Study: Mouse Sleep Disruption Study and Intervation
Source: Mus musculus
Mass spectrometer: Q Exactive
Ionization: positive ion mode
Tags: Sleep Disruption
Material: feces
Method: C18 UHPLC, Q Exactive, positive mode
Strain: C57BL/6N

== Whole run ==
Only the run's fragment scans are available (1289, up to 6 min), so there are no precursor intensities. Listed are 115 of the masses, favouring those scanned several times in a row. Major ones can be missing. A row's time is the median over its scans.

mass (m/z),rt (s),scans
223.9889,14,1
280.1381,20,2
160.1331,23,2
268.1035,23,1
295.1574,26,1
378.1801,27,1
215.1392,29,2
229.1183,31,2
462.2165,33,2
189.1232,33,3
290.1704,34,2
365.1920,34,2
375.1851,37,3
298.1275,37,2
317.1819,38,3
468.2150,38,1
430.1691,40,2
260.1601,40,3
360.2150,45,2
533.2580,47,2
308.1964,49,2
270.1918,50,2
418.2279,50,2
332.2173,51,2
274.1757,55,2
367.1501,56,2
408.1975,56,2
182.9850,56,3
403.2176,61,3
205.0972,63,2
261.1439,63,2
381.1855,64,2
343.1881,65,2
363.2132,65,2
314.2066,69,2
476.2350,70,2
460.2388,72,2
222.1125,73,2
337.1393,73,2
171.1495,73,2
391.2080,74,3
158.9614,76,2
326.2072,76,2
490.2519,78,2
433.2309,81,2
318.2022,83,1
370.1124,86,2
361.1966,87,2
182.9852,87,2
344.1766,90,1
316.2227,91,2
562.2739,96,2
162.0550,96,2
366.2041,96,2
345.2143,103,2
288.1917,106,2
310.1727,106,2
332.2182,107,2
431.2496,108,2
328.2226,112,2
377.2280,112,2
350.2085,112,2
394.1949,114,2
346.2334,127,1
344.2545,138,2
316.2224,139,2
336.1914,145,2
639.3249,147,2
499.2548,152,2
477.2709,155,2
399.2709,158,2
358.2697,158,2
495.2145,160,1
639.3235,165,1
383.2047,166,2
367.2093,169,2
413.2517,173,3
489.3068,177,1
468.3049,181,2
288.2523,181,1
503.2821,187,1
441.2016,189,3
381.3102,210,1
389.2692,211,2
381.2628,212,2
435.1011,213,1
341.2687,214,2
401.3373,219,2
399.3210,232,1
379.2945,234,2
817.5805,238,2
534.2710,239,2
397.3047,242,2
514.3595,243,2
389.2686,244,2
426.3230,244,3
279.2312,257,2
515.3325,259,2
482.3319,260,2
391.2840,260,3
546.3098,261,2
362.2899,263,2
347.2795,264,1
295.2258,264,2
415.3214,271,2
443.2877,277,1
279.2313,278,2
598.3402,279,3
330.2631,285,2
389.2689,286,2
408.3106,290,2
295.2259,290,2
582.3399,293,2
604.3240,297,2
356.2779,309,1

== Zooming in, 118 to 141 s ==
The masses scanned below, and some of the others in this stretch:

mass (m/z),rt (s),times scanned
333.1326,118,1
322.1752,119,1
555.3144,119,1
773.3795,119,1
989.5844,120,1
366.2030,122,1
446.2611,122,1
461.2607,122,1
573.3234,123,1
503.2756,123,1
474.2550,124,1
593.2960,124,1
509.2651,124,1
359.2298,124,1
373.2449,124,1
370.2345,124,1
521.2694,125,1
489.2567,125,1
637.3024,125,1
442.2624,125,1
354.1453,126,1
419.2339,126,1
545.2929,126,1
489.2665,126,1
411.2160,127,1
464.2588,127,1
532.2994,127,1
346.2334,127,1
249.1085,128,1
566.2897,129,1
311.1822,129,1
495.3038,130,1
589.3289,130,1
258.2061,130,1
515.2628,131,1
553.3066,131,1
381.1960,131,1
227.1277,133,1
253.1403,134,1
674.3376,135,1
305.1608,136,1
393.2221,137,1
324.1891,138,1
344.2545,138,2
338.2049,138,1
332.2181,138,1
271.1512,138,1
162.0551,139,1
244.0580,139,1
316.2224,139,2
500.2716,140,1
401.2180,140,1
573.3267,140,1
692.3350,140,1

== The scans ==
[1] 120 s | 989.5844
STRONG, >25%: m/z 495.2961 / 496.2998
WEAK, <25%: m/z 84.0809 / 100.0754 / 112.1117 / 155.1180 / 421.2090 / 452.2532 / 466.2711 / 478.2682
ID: Tentative composition C56H77N8O8+. Confidence 0.69.
Peaks:
84.0809 C5H10N+
112.1117 C7H14N+

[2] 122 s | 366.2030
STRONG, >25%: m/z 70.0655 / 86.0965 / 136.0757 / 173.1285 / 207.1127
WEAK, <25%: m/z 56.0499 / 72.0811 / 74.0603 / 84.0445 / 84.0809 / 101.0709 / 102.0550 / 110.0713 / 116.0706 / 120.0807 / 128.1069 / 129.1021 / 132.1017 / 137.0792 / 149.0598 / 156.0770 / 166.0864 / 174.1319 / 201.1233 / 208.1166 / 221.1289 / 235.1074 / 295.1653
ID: [M+H]+ of C18H27N3O5; a weak lead is Thr-Val-Phe, CC(C)C(NC(=O)C(N)C(C)O)C(=O)NC(Cc1ccccc1)C(=O)O or something close to it. Confidence 0.58. Class: Polypeptides.
Peaks:
56.0499 C3H6N+
70.0655 C4H8N+
72.0811 C4H10N+
74.0603 C3H8NO+
84.0445 C4H6NO+
84.0809 C5H10N+
86.0965 C5H12N+
101.0709 C4H9N2O+
110.0713 C5H8N3+
116.0706 C5H10NO2+
128.1069 C7H14NO+
129.1021 C6H13N2O+
132.1017 C6H14NO2+
136.0757 C8H10NO+
149.0598 C9H9O2+
166.0864 C9H12NO2+
173.1285 C8H17N2O2+ (loss of C10H11NO3)
201.1233 C9H17N2O3+ (loss of C9H11NO2)
207.1127 C11H15N2O2+ (loss of C7H13NO3)
221.1289 C12H17N2O2+ (loss of C6H11NO3)
235.1074 C12H15N2O3+ (loss of C6H13NO2)

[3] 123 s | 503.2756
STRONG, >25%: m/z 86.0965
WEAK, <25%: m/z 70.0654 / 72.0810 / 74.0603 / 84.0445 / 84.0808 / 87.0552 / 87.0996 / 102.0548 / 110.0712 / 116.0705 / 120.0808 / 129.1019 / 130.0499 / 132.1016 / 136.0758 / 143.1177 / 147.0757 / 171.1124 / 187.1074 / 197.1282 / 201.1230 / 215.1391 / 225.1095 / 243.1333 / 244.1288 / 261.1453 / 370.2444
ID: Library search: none. Candidate ion formulas, none certain: C27H39N2O7+, score 0.14. Low-mass fragments fit 116.0705 C5H10NO2+, 102.0548 C4H8NO2+, 86.0965 C5H12N+, 84.0808 C5H10N+, 84.0445 C4H6NO+, 72.0810 C4H10N+, 70.0654 C4H8N+. Often a marker: 86.0965 (leucine or isoleucine immonium), 70.0654 (proline immonium); isomers are possible.

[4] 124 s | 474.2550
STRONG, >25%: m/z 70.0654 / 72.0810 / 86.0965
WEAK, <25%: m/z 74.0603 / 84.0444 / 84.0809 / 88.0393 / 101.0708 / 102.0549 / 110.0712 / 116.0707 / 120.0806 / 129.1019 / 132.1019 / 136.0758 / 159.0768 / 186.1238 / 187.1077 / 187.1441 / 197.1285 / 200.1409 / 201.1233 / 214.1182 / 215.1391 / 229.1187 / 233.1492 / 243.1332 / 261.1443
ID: Likely formula C20H35N5O8 ([M+H]+, ion C20H36N5O8+). A better scan would help confirm this. Confidence 0.89.
Peaks:
70.0654 C4H8N+
72.0810 C4H10N+
74.0603 C3H8NO+
84.0444 C4H6NO+
84.0809 C5H10N+
86.0965 C5H12N+
88.0393 C3H6NO2+
101.0708 C4H9N2O+
102.0549 C4H8NO2+
110.0712 C5H8N3+
116.0707 C5H10NO2+
129.1019 C6H13N2O+
132.1019 C6H14NO2+
136.0758 C8H10NO+
159.0768 C6H11N2O3+
186.1238 C8H16N3O2+
187.1077 C8H15N2O3+
187.1441 C9H19N2O2+
197.1285 C10H17N2O2+
201.1233 C9H17N2O3+
214.1182 C9H16N3O3+
215.1391 C10H19N2O3+
229.1187 C10H17N2O4+
233.1492 C10H21N2O4+
243.1332 C11H19N2O4+
261.1443 C11H21N2O5+

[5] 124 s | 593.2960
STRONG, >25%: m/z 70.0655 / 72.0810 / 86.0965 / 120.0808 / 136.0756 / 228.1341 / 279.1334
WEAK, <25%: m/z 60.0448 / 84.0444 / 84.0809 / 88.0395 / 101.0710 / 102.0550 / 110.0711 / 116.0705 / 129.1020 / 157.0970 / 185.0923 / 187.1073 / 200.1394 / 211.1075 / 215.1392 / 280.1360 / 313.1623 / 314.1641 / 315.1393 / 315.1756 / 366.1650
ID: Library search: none. Formula: undetermined. Low-mass fragments fit 116.0705 C5H10NO2+, 102.0550 C4H8NO2+, 101.0710 C4H9N2O+, 88.0395 C3H6NO2+, 86.0965 C5H12N+, 84.0809 C5H10N+, 84.0444 C4H6NO+, 72.0810 C4H10N+, 70.0655 C4H8N+, 60.0448 C2H6NO+. Often a marker: 86.0965 (leucine or isoleucine immonium), 84.0444 (glutamate or glutamine fragment), 70.0655 (proline immonium); isomers are possible.

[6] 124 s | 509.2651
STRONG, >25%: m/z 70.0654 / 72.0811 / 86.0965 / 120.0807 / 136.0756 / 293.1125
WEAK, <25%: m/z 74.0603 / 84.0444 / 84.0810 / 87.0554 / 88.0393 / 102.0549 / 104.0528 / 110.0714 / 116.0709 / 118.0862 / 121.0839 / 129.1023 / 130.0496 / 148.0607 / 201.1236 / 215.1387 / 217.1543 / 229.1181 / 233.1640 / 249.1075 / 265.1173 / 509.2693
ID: Tentative composition C21H41N4O8S+. Another ion of the same compound would help confirm this. Confidence 0.60.
Peaks:
70.0654 C4H8N+
72.0811 C4H10N+
74.0603 C3H8NO+
84.0444 C4H6NO+
84.0810 C5H10N+
86.0965 C5H12N+
87.0554 C3H7N2O+
88.0393 C3H6NO2+
102.0549 C4H8NO2+
104.0528 C4H10NS+
110.0714 C5H8N3+
116.0709 C5H10NO2+
118.0862 C5H12NO2+
129.1023 C6H13N2O+
130.0496 C5H8NO3+
136.0756 C8H10NO+
148.0607 C5H10NO4+
201.1236 C9H17N2O3+
215.1387 C10H19N2O3+
217.1543 C10H21N2O3+
229.1181 C10H17N2O4+
233.1640 C14H21N2O+
249.1075 C9H17N2O6+
265.1173 C13H17N2O4+
509.2693 C21H41N4O8S+ (precursor)

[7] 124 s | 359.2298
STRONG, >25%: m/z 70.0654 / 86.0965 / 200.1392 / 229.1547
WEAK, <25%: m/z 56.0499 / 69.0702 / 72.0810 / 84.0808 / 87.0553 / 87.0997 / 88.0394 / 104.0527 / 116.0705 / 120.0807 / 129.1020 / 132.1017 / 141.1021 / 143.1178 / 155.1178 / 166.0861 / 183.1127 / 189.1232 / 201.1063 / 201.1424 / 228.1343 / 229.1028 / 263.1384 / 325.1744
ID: [M+H]+ of C16H30N4O5; a weak lead is Asn-Leu-Ile, CCC(C)C(NC(=O)C(CC(C)C)NC(=O)C(N)CC(N)=O)C(=O)O or something close to it. Confidence 0.52. Class: Polypeptides.
Peaks:
56.0499 C3H6N+
70.0654 C4H8N+
72.0810 C4H10N+
86.0965 C5H12N+
87.0553 C3H7N2O+
116.0705 C5H10NO2+
132.1017 C6H14NO2+
141.1021 C7H13N2O+
143.1178 C7H15N2O+
155.1178 C8H15N2O+
183.1127 C9H15N2O2+ (loss of C7H16N2O3)
189.1232 C8H17N2O3+ (loss of C8H14N2O2)
200.1392 C9H18N3O2+ (loss of C7H13NO3)
228.1343 C10H18N3O3+ (loss of C6H13NO2)
229.1547 C11H21N2O3+ (loss of C5H10N2O2)

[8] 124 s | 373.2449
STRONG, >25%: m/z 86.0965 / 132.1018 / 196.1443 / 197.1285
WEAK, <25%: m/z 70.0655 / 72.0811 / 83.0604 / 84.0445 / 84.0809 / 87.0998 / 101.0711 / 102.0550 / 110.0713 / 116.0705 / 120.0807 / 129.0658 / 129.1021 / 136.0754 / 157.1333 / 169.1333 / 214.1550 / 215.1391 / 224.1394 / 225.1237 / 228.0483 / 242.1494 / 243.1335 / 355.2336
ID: [M+H]+ of C17H32N4O5; a weak lead is Gln-Leu-Ile, CCC(C)C(NC(=O)C(CC(C)C)NC(=O)C(N)CCC(N)=O)C(=O)O or something close to it. Confidence 0.51. Class: Carboxylic acids and derivatives.
Peaks:
70.0655 C4H8N+
72.0811 C4H10N+
83.0604 C4H7N2+
84.0445 C4H6NO+
84.0809 C5H10N+
86.0965 C5H12N+
101.0711 C4H9N2O+
110.0713 C5H8N3+
116.0705 C5H10NO2+
129.0658 C5H9N2O2+
129.1021 C6H13N2O+
132.1018 C6H14NO2+
136.0754 C8H10NO+
157.1333 C8H17N2O+
169.1333 C9H17N2O+
196.1443 C10H18N3O+ (loss of C7H15NO4)
197.1285 C10H17N2O2+ (loss of C7H16N2O3)
214.1550 C10H20N3O2+ (loss of C7H13NO3)
215.1391 C10H19N2O3+ (loss of C7H14N2O2)
224.1394 C11H18N3O2+ (loss of C6H15NO3)
225.1237 C11H17N2O3+ (loss of C6H16N2O2)
242.1494 C11H20N3O3+ (loss of C6H13NO2)
355.2336 C17H31N4O4+ (loss of H2O)

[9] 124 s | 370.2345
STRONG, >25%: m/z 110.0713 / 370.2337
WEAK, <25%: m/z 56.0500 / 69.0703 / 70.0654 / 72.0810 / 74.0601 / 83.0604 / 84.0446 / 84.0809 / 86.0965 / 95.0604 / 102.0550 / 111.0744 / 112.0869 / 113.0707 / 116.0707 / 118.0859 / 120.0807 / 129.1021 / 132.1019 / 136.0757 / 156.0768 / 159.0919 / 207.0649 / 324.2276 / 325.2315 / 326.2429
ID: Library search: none. Candidate ion formulas, none certain: C18H32N3O5+, score 0.53. The first would be C18H31N3O5 as [M+H]+. Under C18H32N3O5+: peaks explained: 324.2276 C17H30N3O3+, 156.0768 C6H10N3O2+, 136.0757 C8H10NO+, 132.1019 C6H14NO2+, 129.1021 C6H13N2O+, 116.0707 C5H10NO2+, 112.0869 C5H10N3+, 110.0713 C5H8N3+, 95.0604 C5H7N2+, 86.0965 C5H12N+, 84.0809 C5H10N+, 84.0446 C4H6NO+, 83.0604 C4H7N2+, 72.0810 C4H10N+, 70.0654 C4H8N+. Precursor loses CH2O2 to 324.2276.

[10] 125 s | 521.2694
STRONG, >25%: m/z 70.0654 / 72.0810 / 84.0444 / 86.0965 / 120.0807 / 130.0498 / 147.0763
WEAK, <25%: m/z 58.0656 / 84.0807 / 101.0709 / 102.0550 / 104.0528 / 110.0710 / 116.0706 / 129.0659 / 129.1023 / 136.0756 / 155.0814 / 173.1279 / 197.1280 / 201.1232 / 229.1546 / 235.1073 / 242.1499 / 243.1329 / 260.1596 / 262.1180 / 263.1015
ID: Likely formula C24H36N6O7 ([M+H]+, ion C24H37N6O7+). A better scan would help confirm this. Confidence 0.76.
Peaks:
58.0656 C3H8N+
70.0654 C4H8N+
72.0810 C4H10N+
84.0444 C4H6NO+
84.0807 C5H10N+
86.0965 C5H12N+
101.0709 C4H9N2O+
102.0550 C4H8NO2+
110.0710 C5H8N3+
116.0706 C5H10NO2+
129.0659 C5H9N2O2+
129.1023 C6H13N2O+
130.0498 C5H8NO3+
136.0756 C8H10NO+
147.0763 C5H11N2O3+
155.0814 C7H11N2O2+
173.1279 C8H17N2O2+
197.1280 C10H17N2O2+
201.1232 C9H17N2O3+
229.1546 C11H21N2O3+
235.1073 C12H15N2O3+
242.1499 C11H20N3O3+
243.1329 C11H19N2O4+
260.1596 C11H22N3O4+
262.1180 C13H16N3O3+
Candidates for C24H36N6O7 [M+H]+, with the chance of each:
32% CCC(C)C(NC(=O)CNC(=O)C(Cc1ccccc1)NC(=O)C(C)N)C(=O)NC(CC(N)=O)C(=O)O
68% something else

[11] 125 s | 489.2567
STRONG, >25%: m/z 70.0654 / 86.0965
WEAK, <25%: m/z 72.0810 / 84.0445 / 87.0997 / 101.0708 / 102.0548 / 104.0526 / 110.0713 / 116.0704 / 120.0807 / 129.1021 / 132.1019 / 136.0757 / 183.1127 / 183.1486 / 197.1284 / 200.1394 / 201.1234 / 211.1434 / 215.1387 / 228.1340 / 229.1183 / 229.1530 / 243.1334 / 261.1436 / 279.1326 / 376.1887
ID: Likely formula C21H36N4O9 ([M+H]+, ion C21H37N4O9+). Confidence 0.89. Class: Polypeptides.
Peaks:
70.0654 C4H8N+
72.0810 C4H10N+
84.0445 C4H6NO+
86.0965 C5H12N+
101.0708 C4H9N2O+
102.0548 C4H8NO2+
110.0713 C5H8N3+
116.0704 C5H10NO2+
129.1021 C6H13N2O+
132.1019 C6H14NO2+
136.0757 C8H10NO+
183.1127 C9H15N2O2+
183.1486 C10H19N2O+
197.1284 C10H17N2O2+
200.1394 C9H18N3O2+
201.1234 C9H17N2O3+
211.1434 C11H19N2O2+
215.1387 C10H19N2O3+
228.1340 C10H18N3O3+
229.1183 C10H17N2O4+
243.1334 C11H19N2O4+
261.1436 C11H21N2O5+
279.1326 C14H19N2O4+
376.1887 C19H26N3O5+

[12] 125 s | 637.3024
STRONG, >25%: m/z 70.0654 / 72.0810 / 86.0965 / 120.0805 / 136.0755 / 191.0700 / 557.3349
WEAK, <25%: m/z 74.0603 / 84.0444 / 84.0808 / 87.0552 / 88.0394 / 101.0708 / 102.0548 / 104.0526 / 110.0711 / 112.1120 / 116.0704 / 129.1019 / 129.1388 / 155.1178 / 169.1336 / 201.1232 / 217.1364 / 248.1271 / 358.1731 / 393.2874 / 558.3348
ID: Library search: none. Formula: undetermined. Precursor loses HPO3 to 557.3349. Low-mass fragments fit 129.1388 C7H17N2+, 116.0704 C5H10NO2+, 112.1120 C7H14N+, 102.0548 C4H8NO2+, 101.0708 C4H9N2O+, 88.0394 C3H6NO2+, 87.0552 C3H7N2O+, 86.0965 C5H12N+, 84.0808 C5H10N+, 84.0444 C4H6NO+, 74.0603 C3H8NO+, 72.0810 C4H10N+, 70.0654 C4H8N+. Often a marker: 86.0965 (leucine or isoleucine immonium), 84.0808 (lysine or pipecolate immonium), 84.0444 (glutamate or glutamine fragment); isomers are possible.

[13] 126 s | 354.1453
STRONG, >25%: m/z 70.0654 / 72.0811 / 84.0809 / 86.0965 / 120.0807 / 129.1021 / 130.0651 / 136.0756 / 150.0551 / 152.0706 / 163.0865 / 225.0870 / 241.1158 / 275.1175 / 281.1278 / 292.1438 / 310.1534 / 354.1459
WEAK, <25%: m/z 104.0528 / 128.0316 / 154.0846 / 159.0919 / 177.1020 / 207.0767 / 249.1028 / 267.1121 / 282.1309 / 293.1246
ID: Likely formula C19H19N3O4 ([M+H]+, ion C19H20N3O4+). Confidence 0.83.
Peaks:
70.0654 C4H8N+
72.0811 C4H10N+
84.0809 C5H10N+
86.0965 C5H12N+
129.1021 C6H13N2O+
130.0651 C9H8N+
136.0756 C8H10NO+
150.0551 C8H8NO2+
152.0706 C8H10NO2+
159.0919 C10H11N2+ (loss of C9H9NO4)
163.0865 C9H11N2O+ (loss of C10H9NO3)
177.1020 C10H13N2O+ (loss of C9H7NO3)
207.0767 C10H11N2O3+ (loss of C9H9NO)
225.0870 C10H13N2O4+ (loss of C9H7N)
249.1028 C16H13N2O+ (loss of C3H7NO3)
267.1121 C16H15N2O2+ (loss of C3H5NO2)
275.1175 C18H15N2O+ (loss of CH5NO3)
281.1278 C17H17N2O2+ (loss of C2H3NO2)
292.1438 C18H18N3O+ (loss of CH2O3)
310.1534 C18H20N3O2+ (loss of CO2)
354.1459 C19H20N3O4+ (precursor)
Candidates for C19H19N3O4 [M+H]+, with the chance of each:
46% Cc1ncc(CO)c(C2NC(C(=O)O)Cc3c2[nH]c2ccccc32)c1O
9% Cc1ncc(CO)c(C=NC(Cc2c[nH]c3ccccc23)C(=O)O)c1O
3% O=C(O)C1=CC(=CC=NC(Cc2c[nH]c3ccccc23)C(=O)O)CCN1
42% something else

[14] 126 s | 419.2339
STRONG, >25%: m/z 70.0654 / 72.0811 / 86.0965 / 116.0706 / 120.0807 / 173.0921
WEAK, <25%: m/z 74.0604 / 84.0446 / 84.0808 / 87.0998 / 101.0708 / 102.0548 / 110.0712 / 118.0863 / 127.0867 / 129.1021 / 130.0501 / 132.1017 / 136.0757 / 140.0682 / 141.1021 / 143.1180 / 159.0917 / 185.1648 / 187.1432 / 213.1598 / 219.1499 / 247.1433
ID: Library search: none. Formula: undetermined. Low-mass fragments fit 159.0917 C10H11N2+, 118.0863 C5H12NO2+, 116.0706 C5H10NO2+, 102.0548 C4H8NO2+, 86.0965 C5H12N+, 84.0808 C5H10N+, 84.0446 C4H6NO+, 74.0604 C3H8NO+, 72.0811 C4H10N+, 70.0654 C4H8N+. Often a marker: 86.0965 (leucine or isoleucine immonium), 70.0654 (proline immonium); isomers are possible.

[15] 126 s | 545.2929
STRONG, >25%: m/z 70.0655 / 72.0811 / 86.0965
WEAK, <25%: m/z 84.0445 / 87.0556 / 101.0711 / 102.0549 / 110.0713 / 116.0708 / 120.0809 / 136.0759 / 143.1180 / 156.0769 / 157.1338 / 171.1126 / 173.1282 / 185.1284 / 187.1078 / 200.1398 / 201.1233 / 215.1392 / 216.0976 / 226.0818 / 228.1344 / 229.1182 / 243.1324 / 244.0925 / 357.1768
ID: Likely formula C23H40N6O9 ([M+H]+, ion C23H41N6O9+). Confidence 0.86. Class: Carboxylic acids and derivatives. A better scan would help confirm this.
Peaks:
70.0655 C4H8N+
72.0811 C4H10N+
84.0445 C4H6NO+
86.0965 C5H12N+
87.0556 C3H7N2O+
101.0711 C4H9N2O+
102.0549 C4H8NO2+
110.0713 C5H8N3+
116.0708 C5H10NO2+
136.0759 C8H10NO+
143.1180 C7H15N2O+
156.0769 C6H10N3O2+
157.1338 C8H17N2O+
171.1126 C8H15N2O2+
173.1282 C8H17N2O2+
185.1284 C9H17N2O2+
187.1078 C8H15N2O3+
200.1398 C9H18N3O2+
201.1233 C9H17N2O3+
215.1392 C10H19N2O3+
216.0976 C8H14N3O4+
226.0818 C9H12N3O4+
228.1344 C10H18N3O3+
244.0925 C9H14N3O5+
357.1768 C15H25N4O6+ (loss of C8H16N2O3)

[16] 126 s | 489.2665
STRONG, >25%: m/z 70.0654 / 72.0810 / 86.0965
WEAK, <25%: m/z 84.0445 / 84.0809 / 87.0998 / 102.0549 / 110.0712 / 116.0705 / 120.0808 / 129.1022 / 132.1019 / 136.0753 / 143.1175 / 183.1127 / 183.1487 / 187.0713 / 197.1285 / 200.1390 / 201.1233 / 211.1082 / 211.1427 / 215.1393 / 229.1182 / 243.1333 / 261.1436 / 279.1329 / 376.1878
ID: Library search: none. Formula: undetermined. Low-mass fragments fit 116.0705 C5H10NO2+, 102.0549 C4H8NO2+, 86.0965 C5H12N+, 84.0809 C5H10N+, 84.0445 C4H6NO+, 72.0810 C4H10N+, 70.0654 C4H8N+. Often a marker: 86.0965 (leucine or isoleucine immonium), 70.0654 (proline immonium); isomers are possible.

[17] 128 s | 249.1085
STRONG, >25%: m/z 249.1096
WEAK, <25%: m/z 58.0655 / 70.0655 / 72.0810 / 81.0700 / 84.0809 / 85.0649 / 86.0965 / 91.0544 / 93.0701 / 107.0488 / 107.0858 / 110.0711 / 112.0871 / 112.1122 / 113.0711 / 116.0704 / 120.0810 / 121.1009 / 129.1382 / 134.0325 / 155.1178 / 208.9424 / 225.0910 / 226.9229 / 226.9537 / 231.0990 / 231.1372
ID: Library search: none. Formula: undetermined. Low-mass fragments fit 121.1009 C9H13+, 116.0704 C5H10NO2+, 113.0711 C5H9N2O+, 107.0858 C8H11+, 93.0701 C7H9+, 91.0544 C7H7+, 86.0965 C5H12N+, 84.0809 C5H10N+, 81.0700 C6H9+, 72.0810 C4H10N+, 70.0655 C4H8N+, 58.0655 C3H8N+. Often a marker: 86.0965 (leucine or isoleucine immonium), 70.0655 (proline immonium); isomers are possible.

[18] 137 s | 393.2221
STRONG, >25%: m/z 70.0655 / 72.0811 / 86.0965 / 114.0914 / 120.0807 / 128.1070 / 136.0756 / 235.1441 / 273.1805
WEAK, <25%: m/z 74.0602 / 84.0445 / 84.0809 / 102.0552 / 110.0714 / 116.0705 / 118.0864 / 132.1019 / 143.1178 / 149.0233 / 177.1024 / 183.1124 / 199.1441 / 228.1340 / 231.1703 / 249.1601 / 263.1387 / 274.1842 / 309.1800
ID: Tentative composition C17H33N2O8+. A better scan would help confirm this. Confidence 0.64.
Peaks:
70.0655 C4H8N+
72.0811 C4H10N+
74.0602 C3H8NO+
84.0445 C4H6NO+
84.0809 C5H10N+
86.0965 C5H12N+
102.0552 C4H8NO2+
114.0914 C6H12NO+
116.0705 C5H10NO2+
118.0864 C5H12NO2+
128.1070 C7H14NO+
132.1019 C6H14NO2+
136.0756 C8H10NO+
143.1178 C7H15N2O+
149.0233 C8H5O3+
177.1024 C10H13N2O+
183.1124 C9H15N2O2+
199.1441 C10H19N2O2+ (loss of C7H14O6)
231.1703 C11H23N2O3+ (loss of C6H10O5)
249.1601 C14H21N2O2+
263.1387 C14H19N2O3+
273.1805 C13H25N2O4+ (loss of C4H8O4)
309.1800 C16H25N2O4+

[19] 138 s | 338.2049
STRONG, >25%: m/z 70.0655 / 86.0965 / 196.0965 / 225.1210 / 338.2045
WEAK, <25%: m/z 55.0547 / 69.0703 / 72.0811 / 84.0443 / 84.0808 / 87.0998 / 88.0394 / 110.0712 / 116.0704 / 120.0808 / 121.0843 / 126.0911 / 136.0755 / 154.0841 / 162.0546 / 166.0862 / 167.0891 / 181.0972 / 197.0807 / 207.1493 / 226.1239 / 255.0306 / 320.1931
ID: Likely formula C15H29N3O4 ([M+Na]+, ion C15H29N3NaO4+). Confidence 0.86.
Peaks:
55.0547 C4H7+
69.0703 C5H9+
70.0655 C4H8N+
72.0811 C4H10N+
84.0443 C4H6NO+
84.0808 C5H10N+
86.0965 C5H12N+
110.0712 C5H8N3+
116.0704 C5H10NO2+
126.0911 C7H12NO+
136.0755 C8H10NO+
154.0841 C6H13NNaO2+ (loss of C9H16N2O2)
162.0546 C9H8NO2+
166.0862 C9H12NO2+
181.0972 C9H13N2O2+
196.0965 C10H14NO3+
197.0807 C10H13O4+
225.1210 C9H18N2NaO3+ (loss of C6H11NO)
320.1931 C15H27N3NaO3+ (loss of H2O)
338.2045 C15H29N3NaO4+ (precursor)

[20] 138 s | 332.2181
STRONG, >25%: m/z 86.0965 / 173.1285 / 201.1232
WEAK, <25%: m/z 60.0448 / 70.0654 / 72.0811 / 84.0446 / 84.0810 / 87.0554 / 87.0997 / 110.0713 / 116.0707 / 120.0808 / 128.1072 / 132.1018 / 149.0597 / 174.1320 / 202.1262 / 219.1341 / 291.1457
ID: Likely formula C15H29N3O5 ([M+H]+, ion C15H30N3O5+). Confidence 0.97.
Peaks:
60.0448 C2H6NO+
70.0654 C4H8N+
72.0811 C4H10N+
86.0965 C5H12N+
87.0554 C3H7N2O+
128.1072 C7H14NO+
132.1018 C6H14NO2+
149.0597 C9H9O2+
173.1285 C8H17N2O2+ (loss of C7H13NO3)
201.1232 C9H17N2O3+ (loss of C6H13NO2)
219.1341 C9H19N2O4+ (loss of C6H11NO)
Candidates for C15H29N3O5 [M+H]+, with the chance of each:
11% Ile-Ser-Ile, CCC(C)C(N)C(=O)NC(CO)C(=O)NC(C(=O)O)C(C)CC
6% Leu-Ser-Leu, CC(C)CC(N)C(=O)NC(CO)C(=O)NC(CC(C)C)C(=O)O
4% Ile-Ser-Leu, CCC(C)C(N)C(=O)NC(CO)C(=O)NC(CC(C)C)C(=O)O
4% Leu-Ser-Ile, CCC(C)C(NC(=O)C(CO)NC(=O)C(N)CC(C)C)C(=O)O
75% something else

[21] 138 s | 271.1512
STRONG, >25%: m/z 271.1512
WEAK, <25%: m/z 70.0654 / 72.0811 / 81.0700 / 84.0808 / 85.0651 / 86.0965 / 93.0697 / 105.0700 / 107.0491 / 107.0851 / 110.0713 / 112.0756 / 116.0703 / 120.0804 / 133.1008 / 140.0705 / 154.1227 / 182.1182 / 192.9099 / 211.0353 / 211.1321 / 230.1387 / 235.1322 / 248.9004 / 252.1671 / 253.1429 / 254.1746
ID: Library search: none. Candidate ion formulas, none certain: C8H24N4O4P+, score 0.22. Low-mass fragments fit 133.1008 C10H13+, 107.0851 C8H11+, 105.0700 C8H9+, 93.0697 C7H9+, 86.0965 C5H12N+, 84.0808 C5H10N+, 81.0700 C6H9+, 72.0811 C4H10N+, 70.0654 C4H8N+. Often a marker: 86.0965 (leucine or isoleucine immonium), 84.0808 (lysine or pipecolate immonium), 70.0654 (proline immonium); isomers are possible.

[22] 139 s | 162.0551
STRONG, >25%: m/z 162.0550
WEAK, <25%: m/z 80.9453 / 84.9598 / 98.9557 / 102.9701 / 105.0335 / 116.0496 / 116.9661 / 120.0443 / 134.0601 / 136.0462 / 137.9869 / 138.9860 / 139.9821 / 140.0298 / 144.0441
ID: Likely formula C9H7NO2 ([M+H]+, ion C9H8NO2+).

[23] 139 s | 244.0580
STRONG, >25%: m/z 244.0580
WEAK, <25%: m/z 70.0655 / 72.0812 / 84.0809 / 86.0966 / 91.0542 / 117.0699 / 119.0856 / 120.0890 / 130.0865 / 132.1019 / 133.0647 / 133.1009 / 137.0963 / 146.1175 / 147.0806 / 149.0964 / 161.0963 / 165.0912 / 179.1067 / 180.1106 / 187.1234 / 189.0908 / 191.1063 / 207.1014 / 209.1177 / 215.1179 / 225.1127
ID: Composition C11H11NNaO4+; not identified further. Another ion of the same compound would help confirm this.

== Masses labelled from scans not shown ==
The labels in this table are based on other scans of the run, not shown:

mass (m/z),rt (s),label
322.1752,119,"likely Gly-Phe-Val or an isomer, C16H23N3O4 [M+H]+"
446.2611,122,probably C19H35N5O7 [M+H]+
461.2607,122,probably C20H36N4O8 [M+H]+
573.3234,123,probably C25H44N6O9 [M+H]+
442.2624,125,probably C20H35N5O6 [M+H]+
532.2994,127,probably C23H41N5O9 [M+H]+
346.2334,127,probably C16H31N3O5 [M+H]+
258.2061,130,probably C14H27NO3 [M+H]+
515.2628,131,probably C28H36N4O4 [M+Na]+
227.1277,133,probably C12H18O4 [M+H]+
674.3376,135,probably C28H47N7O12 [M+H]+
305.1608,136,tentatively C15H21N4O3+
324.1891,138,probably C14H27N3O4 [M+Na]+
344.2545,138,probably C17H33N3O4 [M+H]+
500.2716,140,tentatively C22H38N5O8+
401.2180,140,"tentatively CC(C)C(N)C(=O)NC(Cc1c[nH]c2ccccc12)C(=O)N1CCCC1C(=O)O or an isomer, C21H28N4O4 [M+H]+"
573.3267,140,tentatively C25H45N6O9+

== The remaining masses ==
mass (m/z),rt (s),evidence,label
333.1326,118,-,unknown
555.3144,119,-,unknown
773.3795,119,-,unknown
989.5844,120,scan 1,tentatively C56H77N8O8+
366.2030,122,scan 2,"tentatively Thr-Val-Phe or an isomer, C18H27N3O5 [M+H]+"
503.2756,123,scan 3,unknown
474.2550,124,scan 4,probably C20H35N5O8 [M+H]+
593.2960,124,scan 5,unknown
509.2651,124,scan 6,tentatively C21H41N4O8S+
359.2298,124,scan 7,"tentatively Asn-Leu-Ile or an isomer, C16H30N4O5 [M+H]+"
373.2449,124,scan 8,"tentatively Gln-Leu-Ile or an isomer, C17H32N4O5 [M+H]+"
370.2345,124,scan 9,unknown
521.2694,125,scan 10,probably C24H36N6O7 [M+H]+
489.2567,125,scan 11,probably C21H36N4O9 [M+H]+
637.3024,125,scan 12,unknown
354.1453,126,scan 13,probably C19H19N3O4 [M+H]+
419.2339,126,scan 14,unknown
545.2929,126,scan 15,probably C23H40N6O9 [M+H]+
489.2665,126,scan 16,unknown
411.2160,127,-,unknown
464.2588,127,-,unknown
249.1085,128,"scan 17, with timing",probably [M+Na]+ of the molecule that gives 227.1277 (C12H18O4)
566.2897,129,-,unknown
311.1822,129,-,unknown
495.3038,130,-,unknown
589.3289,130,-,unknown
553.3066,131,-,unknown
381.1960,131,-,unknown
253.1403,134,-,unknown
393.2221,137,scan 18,tentatively C17H33N2O8+
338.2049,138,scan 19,probably C15H29N3O4 [M+Na]+
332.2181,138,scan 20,probably C15H29N3O5 [M+H]+
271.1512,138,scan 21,unknown
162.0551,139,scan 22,probably C9H7NO2 [M+H]+
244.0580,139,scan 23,probably C11H11NNaO4+
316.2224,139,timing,probably [M+H]+ of the molecule that gives 338.2049 (C15H29N3O4)
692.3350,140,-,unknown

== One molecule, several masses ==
- At 133 s, 2 masses probably come from one molecule, C12H18O4: 227.1277 [M+H]+ and 249.1085 [M+Na]+.
- At 138 s, 2 masses probably come from one molecule, C15H29N3O4: 338.2049 [M+Na]+ and 316.2224 [M+H]+.